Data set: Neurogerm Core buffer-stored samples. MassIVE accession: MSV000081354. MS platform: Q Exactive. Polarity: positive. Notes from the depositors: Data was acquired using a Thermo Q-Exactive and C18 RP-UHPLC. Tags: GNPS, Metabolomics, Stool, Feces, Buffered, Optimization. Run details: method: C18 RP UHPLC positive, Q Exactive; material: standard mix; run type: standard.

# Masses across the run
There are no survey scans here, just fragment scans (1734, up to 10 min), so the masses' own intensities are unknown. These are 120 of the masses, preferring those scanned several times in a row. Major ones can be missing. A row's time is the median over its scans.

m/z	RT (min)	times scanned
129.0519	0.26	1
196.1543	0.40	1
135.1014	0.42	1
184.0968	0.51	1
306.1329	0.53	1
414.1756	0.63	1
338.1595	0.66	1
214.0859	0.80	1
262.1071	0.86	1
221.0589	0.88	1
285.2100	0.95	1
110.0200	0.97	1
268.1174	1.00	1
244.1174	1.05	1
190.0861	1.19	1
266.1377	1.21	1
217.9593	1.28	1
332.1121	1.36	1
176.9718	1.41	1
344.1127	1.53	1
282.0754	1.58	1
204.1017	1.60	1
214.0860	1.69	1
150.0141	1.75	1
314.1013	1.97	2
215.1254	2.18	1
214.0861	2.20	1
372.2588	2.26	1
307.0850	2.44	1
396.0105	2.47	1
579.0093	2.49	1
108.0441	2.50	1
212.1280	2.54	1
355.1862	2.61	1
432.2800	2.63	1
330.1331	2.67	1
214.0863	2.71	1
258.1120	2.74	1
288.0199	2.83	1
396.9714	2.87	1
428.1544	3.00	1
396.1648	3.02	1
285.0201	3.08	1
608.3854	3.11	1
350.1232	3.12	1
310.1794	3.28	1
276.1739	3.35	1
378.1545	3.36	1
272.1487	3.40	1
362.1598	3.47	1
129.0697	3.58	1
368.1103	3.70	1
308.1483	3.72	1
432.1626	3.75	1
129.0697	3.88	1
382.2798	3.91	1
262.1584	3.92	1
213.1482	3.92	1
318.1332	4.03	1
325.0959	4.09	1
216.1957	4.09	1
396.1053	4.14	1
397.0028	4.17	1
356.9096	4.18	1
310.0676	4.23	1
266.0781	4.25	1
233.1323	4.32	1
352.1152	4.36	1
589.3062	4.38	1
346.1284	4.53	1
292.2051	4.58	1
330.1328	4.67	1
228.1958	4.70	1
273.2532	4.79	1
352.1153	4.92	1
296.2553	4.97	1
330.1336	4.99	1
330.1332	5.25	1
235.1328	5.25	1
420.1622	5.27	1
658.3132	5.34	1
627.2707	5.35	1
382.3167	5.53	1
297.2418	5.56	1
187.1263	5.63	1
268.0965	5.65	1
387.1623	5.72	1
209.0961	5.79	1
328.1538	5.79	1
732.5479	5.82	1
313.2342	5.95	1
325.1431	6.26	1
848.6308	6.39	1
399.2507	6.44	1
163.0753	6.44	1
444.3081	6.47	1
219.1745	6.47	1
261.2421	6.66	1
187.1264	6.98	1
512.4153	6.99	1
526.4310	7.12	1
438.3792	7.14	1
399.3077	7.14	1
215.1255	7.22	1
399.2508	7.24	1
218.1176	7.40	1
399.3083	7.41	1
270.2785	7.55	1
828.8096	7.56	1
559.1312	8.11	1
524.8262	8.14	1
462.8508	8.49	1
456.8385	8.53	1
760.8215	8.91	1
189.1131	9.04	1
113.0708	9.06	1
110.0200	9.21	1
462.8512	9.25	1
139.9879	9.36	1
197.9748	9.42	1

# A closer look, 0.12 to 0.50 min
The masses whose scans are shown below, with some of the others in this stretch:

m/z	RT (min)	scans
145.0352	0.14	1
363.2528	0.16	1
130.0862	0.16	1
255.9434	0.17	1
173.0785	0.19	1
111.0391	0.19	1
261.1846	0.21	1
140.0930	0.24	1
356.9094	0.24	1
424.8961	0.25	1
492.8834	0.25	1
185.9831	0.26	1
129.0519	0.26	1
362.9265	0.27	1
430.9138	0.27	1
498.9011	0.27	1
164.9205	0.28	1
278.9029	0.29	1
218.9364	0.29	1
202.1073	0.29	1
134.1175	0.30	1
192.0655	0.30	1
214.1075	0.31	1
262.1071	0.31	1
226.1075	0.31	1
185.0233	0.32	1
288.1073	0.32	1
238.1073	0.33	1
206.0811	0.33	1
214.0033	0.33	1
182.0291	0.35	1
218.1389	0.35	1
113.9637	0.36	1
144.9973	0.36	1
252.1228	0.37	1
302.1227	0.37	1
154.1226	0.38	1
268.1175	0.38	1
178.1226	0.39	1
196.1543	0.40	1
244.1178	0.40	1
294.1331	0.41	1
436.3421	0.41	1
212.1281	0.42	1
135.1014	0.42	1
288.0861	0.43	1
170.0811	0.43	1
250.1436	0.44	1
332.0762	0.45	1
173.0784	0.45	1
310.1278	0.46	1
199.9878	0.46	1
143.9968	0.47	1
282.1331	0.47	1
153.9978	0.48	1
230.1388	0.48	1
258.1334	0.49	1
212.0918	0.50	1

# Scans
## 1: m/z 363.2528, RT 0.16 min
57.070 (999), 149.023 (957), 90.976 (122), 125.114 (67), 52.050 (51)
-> Ion C22H35O4+, likely [M+H]+ of C22H34O4; structure open. Likely class: Benzene and substituted derivatives.
Ranked candidates for C22H34O4 [M+H]+: Diisoheptyl phthalate, CC(C)CCCCOC(=O)c1ccccc1C(=O)OCCCCC(C)C (23%); Diheptyl phthalate, CCCCCCCOC(=O)c1ccccc1C(=O)OCCCCCCC (18%); other (59%)
Fragment ions: m/z 57.070 C4H9+; m/z 149.023 C8H5O3+

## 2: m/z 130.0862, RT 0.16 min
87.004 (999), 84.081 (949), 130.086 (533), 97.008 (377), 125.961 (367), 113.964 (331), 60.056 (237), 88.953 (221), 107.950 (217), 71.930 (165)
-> The ion is C6H12NO2+. Much of the strong signal is not assigned to this ion.

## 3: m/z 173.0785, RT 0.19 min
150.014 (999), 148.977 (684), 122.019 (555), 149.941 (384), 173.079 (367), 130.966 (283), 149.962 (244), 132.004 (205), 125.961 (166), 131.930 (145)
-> Tentative composition C6H14NaO4+. The call may need more than this one scan. Much of the strong signal is not assigned to this ion.

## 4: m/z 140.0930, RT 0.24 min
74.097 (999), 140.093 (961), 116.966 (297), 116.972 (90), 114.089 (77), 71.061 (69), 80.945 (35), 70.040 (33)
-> Tentative composition C5H10N5+. This scan alone may not settle the call.

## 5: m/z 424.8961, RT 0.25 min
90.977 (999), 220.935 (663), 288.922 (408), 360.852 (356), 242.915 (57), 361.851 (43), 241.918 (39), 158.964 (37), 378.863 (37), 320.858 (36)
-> Reads as inorganic or metal-containing ion.

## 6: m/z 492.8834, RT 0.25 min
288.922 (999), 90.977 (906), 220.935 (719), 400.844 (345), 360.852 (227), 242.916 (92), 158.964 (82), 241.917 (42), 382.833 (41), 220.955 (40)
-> Reads as inorganic or metal-containing ion.

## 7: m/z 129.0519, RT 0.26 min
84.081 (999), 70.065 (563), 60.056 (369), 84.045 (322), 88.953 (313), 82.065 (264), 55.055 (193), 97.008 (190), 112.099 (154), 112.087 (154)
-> Low-mass fragments fit 84.045 C4H6NO+. Commonly read as 84.045 (glutamate or glutamine fragment), though other structures fit.

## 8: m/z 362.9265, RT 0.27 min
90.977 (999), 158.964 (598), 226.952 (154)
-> Reads as salt cluster ion.

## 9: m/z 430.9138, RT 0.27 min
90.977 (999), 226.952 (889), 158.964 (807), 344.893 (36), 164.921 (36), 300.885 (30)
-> Reads as salt cluster ion.

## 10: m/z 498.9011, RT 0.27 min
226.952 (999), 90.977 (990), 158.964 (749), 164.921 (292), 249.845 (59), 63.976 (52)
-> Reads as salt cluster ion.

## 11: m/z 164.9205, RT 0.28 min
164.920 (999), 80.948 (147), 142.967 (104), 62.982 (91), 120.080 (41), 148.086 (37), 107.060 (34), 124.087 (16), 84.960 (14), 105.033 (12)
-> No annotation.

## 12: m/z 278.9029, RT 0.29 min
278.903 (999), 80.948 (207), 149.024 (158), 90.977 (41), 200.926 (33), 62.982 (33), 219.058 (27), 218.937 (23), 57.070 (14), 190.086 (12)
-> Reads as inorganic or metal-containing ion.

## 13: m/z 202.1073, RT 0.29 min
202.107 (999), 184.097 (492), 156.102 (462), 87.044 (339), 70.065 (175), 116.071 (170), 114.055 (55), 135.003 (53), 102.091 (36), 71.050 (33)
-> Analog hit: 3-hydroxybutyroyl 2-aminopentanoic acid | CCCC(NC(=O)CC(C)O)C(=O)O | [M+H]+ | delta -2.0157 | -H2. Ion C9H16NO4+, neutral C9H15NO4. Treat the relationship as a lead only.
Fragment ions: m/z 70.065 C4H8N+; m/z 87.044 C4H7O2+; m/z 114.055 C5H8NO2+ (C4H8O2 lost); m/z 116.071 C5H10NO2+ (C4H6O2 lost); m/z 156.102 C8H14NO2+ (CH2O2 lost); m/z 184.097 C9H14NO3+ (H2O lost); m/z 202.107 precursor

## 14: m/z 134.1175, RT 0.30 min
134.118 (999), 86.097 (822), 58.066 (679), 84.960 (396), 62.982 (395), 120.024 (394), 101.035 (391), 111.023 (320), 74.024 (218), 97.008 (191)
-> Ion C6H16NO2+, likely [M+H]+ of C6H15NO2; structure open.

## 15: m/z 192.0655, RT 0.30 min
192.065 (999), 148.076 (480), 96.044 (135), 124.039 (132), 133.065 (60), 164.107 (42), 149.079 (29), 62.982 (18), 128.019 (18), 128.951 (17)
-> Tentative composition C10H10NO3+. The call may need more than this one scan.
Fragment ions: m/z 96.044 C5H6NO+ (C5H4O2 lost); m/z 124.039 C6H6NO2+ (C4H4O lost); m/z 133.065 C9H9O+ (CHNO2 lost); m/z 148.076 C9H10NO+ (CO2 lost); m/z 192.065 precursor

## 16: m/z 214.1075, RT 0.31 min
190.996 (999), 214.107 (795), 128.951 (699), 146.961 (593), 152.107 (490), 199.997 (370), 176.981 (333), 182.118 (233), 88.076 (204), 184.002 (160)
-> Tentative composition C10H16NO4+. Much of the strong signal is not assigned to this ion.

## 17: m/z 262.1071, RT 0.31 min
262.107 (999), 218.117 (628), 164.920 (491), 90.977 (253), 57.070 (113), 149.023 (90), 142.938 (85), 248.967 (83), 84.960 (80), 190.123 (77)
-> Tentative composition C14H16NO4+.

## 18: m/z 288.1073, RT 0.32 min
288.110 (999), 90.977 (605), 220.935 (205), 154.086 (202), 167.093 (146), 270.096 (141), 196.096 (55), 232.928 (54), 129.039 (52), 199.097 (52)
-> Precursor loses H2O to 270.096.

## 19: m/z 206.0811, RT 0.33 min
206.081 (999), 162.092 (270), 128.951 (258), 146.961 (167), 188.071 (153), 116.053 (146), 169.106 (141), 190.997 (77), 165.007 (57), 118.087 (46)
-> Ion C11H12NO3+, likely [M+H]+ of C11H11NO3; structure open.

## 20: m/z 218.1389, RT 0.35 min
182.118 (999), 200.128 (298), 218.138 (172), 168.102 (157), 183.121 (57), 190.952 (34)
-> The ion is C10H20NO4+.
Fragment ions: m/z 168.102 C9H14NO2+; m/z 182.118 C10H16NO2+ (2 H2O lost); m/z 200.128 C10H18NO3+ (H2O lost); m/z 218.138 precursor

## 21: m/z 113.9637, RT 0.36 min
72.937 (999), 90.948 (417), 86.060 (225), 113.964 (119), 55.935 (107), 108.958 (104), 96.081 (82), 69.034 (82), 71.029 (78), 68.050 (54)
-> Probably not a sample metabolite as such: iron adduct ion, FeC2H4NO+.

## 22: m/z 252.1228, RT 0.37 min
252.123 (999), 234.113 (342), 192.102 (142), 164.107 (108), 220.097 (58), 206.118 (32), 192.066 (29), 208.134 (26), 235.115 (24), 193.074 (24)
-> Ion C13H18NO4+, likely [M+H]+ of C13H17NO4; structure open.
Ranked candidates for C13H17NO4 [M+H]+: methyl 2-hydroxy-2-(3-morpholin-4-ylphenyl)acetate, COC(=O)C(O)c1cccc(N2CCOCC2)c1 (5%); methyl 2-hydroxy-2-(2-morpholin-4-ylphenyl)acetate, COC(=O)C(O)c1ccccc1N1CCOCC1 (5%); other (90%)
Fragment ions: m/z 164.107 C10H14NO+ (C3H4O3 lost); m/z 192.066 C10H10NO3+ (C3H8O lost); m/z 192.102 C11H14NO2+ (C2H4O2 lost); m/z 206.118 C12H16NO2+ (CH2O2 lost); m/z 208.134 C12H18NO2+ (CO2 lost); m/z 220.097 C12H14NO3+ (CH4O lost); m/z 234.113 C13H16NO3+ (H2O lost); m/z 252.123 precursor

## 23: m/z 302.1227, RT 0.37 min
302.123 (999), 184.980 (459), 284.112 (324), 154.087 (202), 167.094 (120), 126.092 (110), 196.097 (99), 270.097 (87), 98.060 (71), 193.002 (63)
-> Precursor loses H2O to 284.112, CH4O to 270.097, C6H8O6 to 126.092.

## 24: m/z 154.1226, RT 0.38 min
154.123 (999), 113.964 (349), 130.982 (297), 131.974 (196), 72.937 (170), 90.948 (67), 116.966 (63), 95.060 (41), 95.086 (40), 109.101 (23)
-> Tentative composition C9H16NO+. This scan alone may not settle the call. Much of the strong signal is not assigned to this ion.

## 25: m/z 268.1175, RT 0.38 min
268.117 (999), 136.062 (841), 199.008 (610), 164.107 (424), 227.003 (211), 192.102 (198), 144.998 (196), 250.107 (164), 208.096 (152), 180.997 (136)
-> Ion C13H18NO5+, likely [M+H]+ of C13H17NO5; structure open.

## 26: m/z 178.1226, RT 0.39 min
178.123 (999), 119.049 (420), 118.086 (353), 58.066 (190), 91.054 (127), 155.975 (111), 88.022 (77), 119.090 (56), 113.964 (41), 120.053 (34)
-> [M]+ of C11H16NO; a weak lead is trimethyl(phenacyl)azanium, C[N+](C)(C)CC(=O)c1ccccc1 or something close to it.
Ranked candidates for C11H16NO [M]+: trimethyl(phenacyl)azanium, C[N+](C)(C)CC(=O)c1ccccc1 (42%); other (58%)
Fragment ions: m/z 58.066 C3H8N+; m/z 91.054 C7H7+ (C4H9NO lost); m/z 119.049 C8H7O+ (C3H9N lost); m/z 178.123 precursor

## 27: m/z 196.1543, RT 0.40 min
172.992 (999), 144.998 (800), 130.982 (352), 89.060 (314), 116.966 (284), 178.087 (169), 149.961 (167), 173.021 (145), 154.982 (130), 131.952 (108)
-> Tentative composition C8H22NO4+. Much of the strong signal is not assigned to this ion.

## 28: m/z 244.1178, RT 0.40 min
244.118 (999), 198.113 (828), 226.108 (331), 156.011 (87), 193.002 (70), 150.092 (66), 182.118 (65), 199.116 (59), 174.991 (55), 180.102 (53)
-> Ion C11H18NO5+, likely [M+H]+ of C11H17NO5; structure open. Likely class: Carboxylic acids and derivatives.
Fragment ions: m/z 150.092 C9H12NO+ (C2H6O4 lost); m/z 180.102 C10H14NO2+ (CH2O2 + H2O lost); m/z 182.118 C10H16NO2+ (CH2O3 lost); m/z 198.113 C10H16NO3+ (CH2O2 lost); m/z 226.108 C11H16NO4+ (H2O lost); m/z 244.118 precursor

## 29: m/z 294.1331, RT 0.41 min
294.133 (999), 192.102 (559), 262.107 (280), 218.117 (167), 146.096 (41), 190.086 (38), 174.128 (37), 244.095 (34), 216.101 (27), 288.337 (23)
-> Precursor loses CH4O to 262.107. Formula candidates: C15H20NO5+, score 0.85. Under C15H20NO5+: assigned ions: 262.107 C14H16NO4+, 244.095 C14H14NO3+, 218.117 C13H16NO2+, 216.101 C13H14NO2+, 192.102 C11H14NO2+, 190.086 C11H12NO2+, 174.128 C12H16N+, 146.096 C10H12N+.

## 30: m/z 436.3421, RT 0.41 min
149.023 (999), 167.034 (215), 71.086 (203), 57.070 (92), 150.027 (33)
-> Ion C26H46NO4+, likely [M+NH4]+ of C26H42O4; structure open. Likely class: Benzene and substituted derivatives.
Ranked candidates for C26H42O4 [M+NH4]+: Dinonyl phthalate, CCCCCCCCCOC(=O)c1ccccc1C(=O)OCCCCCCCCC (11%); Octyl decyl phthalate, CCCCCCCCCCOC(=O)c1ccccc1C(=O)OCCCCCCCC (5%); 1-O-heptyl 2-O-undecyl benzene-1,2-dicarboxylate, CCCCCCCCCCCOC(=O)c1ccccc1C(=O)OCCCCCCC (4%); bis(2-ethylheptyl) benzene-1,2-dicarboxylate, CCCCCC(CC)COC(=O)c1ccccc1C(=O)OCC(CC)CCCCC (3%); other (77%)
Fragment ions: m/z 57.070 C4H9+; m/z 71.086 C5H11+; m/z 149.023 C8H5O3+; m/z 167.034 C8H7O4+

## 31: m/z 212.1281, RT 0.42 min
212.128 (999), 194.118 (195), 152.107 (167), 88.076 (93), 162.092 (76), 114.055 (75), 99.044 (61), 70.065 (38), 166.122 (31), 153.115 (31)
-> The ion is C11H18NO3+.
Fragment ions: m/z 70.065 C4H8N+; m/z 88.076 C4H10NO+; m/z 99.044 C5H7O2+; m/z 114.055 C5H8NO2+ (C6H10O lost); m/z 152.107 C9H14NO+ (C2H4O2 lost); m/z 162.092 C10H12NO+; m/z 166.122 C10H16NO+ (CH2O2 lost); m/z 194.118 C11H16NO2+ (H2O lost); m/z 212.128 precursor

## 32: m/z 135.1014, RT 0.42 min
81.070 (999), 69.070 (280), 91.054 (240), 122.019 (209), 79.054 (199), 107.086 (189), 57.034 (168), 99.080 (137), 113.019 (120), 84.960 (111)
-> Ion C6H15O3+, likely [M+H]+ of C6H14O3; structure open.
Ranked candidates for C6H14O3 [M+H]+: Trimethylolpropane, CCC(CO)(CO)CO (21%); 1,2,6-Hexanetriol, OCCCCC(O)CO (11%); hexane-1,2,4-triol, CCC(O)CC(O)CO (8%); 2,3-dimethylbutane-1,2,4-triol, CC(CO)C(C)(O)CO (3%); other (57%)
Fragment ions: m/z 57.034 C3H5O+; m/z 69.070 C5H9+; m/z 81.070 C6H9+ (3 H2O lost); m/z 99.080 C6H11O+ (2 H2O lost)

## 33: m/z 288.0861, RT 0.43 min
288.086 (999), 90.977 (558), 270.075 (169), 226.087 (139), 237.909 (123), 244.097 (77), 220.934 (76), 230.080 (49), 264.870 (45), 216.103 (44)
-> Tentative composition C15H14NO5+.

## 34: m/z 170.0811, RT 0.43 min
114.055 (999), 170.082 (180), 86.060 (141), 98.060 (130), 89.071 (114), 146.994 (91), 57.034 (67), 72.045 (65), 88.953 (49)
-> The ion is C8H12NO3+.
Fragment ions: m/z 57.034 C3H5O+; m/z 72.045 C3H6NO+ (C5H6O2 lost); m/z 86.060 C4H8NO+ (C4H4O2 lost); m/z 98.060 C5H8NO+ (C3H4O2 lost); m/z 114.055 C5H8NO2+ (C3H4O lost); m/z 170.082 precursor

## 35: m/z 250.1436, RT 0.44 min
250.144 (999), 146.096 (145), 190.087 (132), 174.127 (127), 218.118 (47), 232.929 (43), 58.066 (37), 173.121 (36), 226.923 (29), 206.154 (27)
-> The ion is C14H20NO3+.
Fragment ions: m/z 58.066 C3H8N+; m/z 146.096 C10H12N+; m/z 173.121 C12H15N+•; m/z 174.127 C12H16N+ (C2H4O3 lost); m/z 190.087 C11H12NO2+ (C3H8O lost); m/z 206.154 C13H20NO+ (CO2 lost); m/z 218.118 C13H16NO2+ (CH4O lost); m/z 250.144 precursor

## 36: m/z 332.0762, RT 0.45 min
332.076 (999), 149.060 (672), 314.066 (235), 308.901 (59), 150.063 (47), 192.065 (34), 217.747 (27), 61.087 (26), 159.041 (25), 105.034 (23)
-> Precursor loses H2O to 314.066.

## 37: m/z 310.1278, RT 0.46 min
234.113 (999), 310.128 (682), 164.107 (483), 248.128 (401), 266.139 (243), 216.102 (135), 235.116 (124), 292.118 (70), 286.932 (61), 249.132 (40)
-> Formula only (level 4): C15H19NO6, [M+H]+.
Fragment ions: m/z 164.107 C10H14NO+; m/z 216.102 C13H14NO2+ (C2H6O4 lost); m/z 234.113 C13H16NO3+ (C2H4O3 lost); m/z 248.128 C14H18NO3+ (CH2O3 lost); m/z 266.139 C14H20NO4+ (CO2 lost); m/z 292.118 C15H18NO5+ (H2O lost); m/z 310.128 precursor

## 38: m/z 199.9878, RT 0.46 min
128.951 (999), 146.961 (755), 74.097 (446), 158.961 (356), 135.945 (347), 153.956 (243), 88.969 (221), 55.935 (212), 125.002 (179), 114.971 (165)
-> Probably not a sample metabolite as such: iron adduct ion, FeC5H8N2O3+.

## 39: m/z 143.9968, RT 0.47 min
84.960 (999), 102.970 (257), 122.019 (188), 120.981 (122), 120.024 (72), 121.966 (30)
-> Reads as inorganic or metal-containing ion.

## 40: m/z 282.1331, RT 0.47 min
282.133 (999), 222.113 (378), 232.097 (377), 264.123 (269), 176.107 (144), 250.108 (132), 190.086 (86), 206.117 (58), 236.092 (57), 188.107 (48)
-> Ion C14H20NO5+, likely [M+H]+ of C14H19NO5; structure open.
Ranked candidates for C14H19NO5 [M+H]+: Sanfetrinem, COC1CCCC2C1=C(C(=O)O)N1C(=O)C(C(C)O)C21 (34%); COC1CCN2OC34C=CC(O)CC3(OC(=O)C4)C2C1 (8%); CC=C(C(=O)O)C1NC(C(=O)O)=C2C(OC)CCCC21 (4%); other (54%)
Fragment ions: m/z 176.107 C11H14NO+; m/z 188.107 C12H14NO+ (C2H6O4 lost); m/z 190.086 C11H12NO2+ (C3H8O3 lost); m/z 206.117 C12H16NO2+ (C2H4O3 lost); m/z 222.113 C12H16NO3+ (C2H4O2 lost); m/z 232.097 C13H14NO3+; m/z 236.092 C12H14NO4+ (C2H6O lost); m/z 250.108 C13H16NO4+ (CH4O lost); m/z 264.123 C14H18NO4+ (H2O lost); m/z 282.133 precursor

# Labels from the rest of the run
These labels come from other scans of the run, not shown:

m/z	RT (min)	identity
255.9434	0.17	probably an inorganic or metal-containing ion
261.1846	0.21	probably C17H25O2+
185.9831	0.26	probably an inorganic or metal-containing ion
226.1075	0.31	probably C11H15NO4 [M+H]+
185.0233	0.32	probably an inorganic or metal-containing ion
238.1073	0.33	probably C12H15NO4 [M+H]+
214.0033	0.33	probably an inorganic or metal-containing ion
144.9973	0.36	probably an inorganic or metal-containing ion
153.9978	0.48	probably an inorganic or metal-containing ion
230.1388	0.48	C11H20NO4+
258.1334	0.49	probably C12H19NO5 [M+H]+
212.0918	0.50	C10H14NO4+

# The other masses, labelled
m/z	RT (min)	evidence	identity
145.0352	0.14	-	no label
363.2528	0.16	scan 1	probably C22H34O4 [M+H]+
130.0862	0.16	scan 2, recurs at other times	probably C6H12NO2+ (the spectrum may be mixed) (perhaps background, or a peak's tail)
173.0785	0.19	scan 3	tentatively C6H14NaO4+ (the spectrum may be mixed)
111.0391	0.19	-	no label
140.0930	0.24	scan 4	tentatively C5H10N5+
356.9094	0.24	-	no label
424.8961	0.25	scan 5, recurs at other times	probably an inorganic or metal-containing ion (perhaps background, or a peak's tail)
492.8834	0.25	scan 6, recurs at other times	probably an inorganic or metal-containing ion (perhaps background, or a peak's tail)
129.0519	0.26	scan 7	no label
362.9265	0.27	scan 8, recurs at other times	probably a salt cluster ion (perhaps background, or a peak's tail)
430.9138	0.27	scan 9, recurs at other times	probably a salt cluster ion (perhaps background, or a peak's tail)
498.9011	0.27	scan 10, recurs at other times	probably a salt cluster ion (perhaps background, or a peak's tail)
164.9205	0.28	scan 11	no label
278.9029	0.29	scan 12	probably an inorganic or metal-containing ion
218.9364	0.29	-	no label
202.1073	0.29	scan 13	probably C9H15NO4 [M+H]+
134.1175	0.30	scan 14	probably C6H15NO2 [M+H]+
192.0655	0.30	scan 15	tentatively C10H10NO3+
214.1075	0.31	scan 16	tentatively C10H16NO4+ (the spectrum may be mixed)
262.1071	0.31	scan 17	tentatively C14H16NO4+
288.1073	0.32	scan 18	no label
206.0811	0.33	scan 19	probably C11H11NO3 [M+H]+
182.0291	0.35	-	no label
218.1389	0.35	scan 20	C10H20NO4+
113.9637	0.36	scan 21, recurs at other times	probably an iron adduct ion (perhaps background, or a peak's tail)
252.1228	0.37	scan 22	probably C13H17NO4 [M+H]+
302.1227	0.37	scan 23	no label
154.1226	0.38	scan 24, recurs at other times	tentatively C9H16NO+ (the spectrum may be mixed) (perhaps background, or a peak's tail)
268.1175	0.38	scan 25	probably C13H17NO5 [M+H]+
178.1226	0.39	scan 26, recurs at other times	tentatively trimethyl(phenacyl)azanium or an isomer, C11H16NO [M]+ (perhaps background, or a peak's tail)
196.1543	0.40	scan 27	tentatively C8H22NO4+ (the spectrum may be mixed)
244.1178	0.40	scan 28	probably C11H17NO5 [M+H]+
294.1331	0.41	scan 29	no label
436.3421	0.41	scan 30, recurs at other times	probably C26H42O4 [M+NH4]+ (perhaps background, or a peak's tail)
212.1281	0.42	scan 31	C11H18NO3+
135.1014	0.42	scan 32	probably C6H14O3 [M+H]+
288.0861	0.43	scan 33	tentatively C15H14NO5+
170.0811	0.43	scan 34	C8H12NO3+
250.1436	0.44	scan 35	C14H20NO3+
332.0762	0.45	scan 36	no label
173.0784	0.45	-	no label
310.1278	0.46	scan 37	probably C15H19NO6 [M+H]+
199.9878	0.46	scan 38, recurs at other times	probably an iron adduct ion (perhaps background, or a peak's tail)
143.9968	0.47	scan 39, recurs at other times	probably an inorganic or metal-containing ion (perhaps background, or a peak's tail)
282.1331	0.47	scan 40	probably C14H19NO5 [M+H]+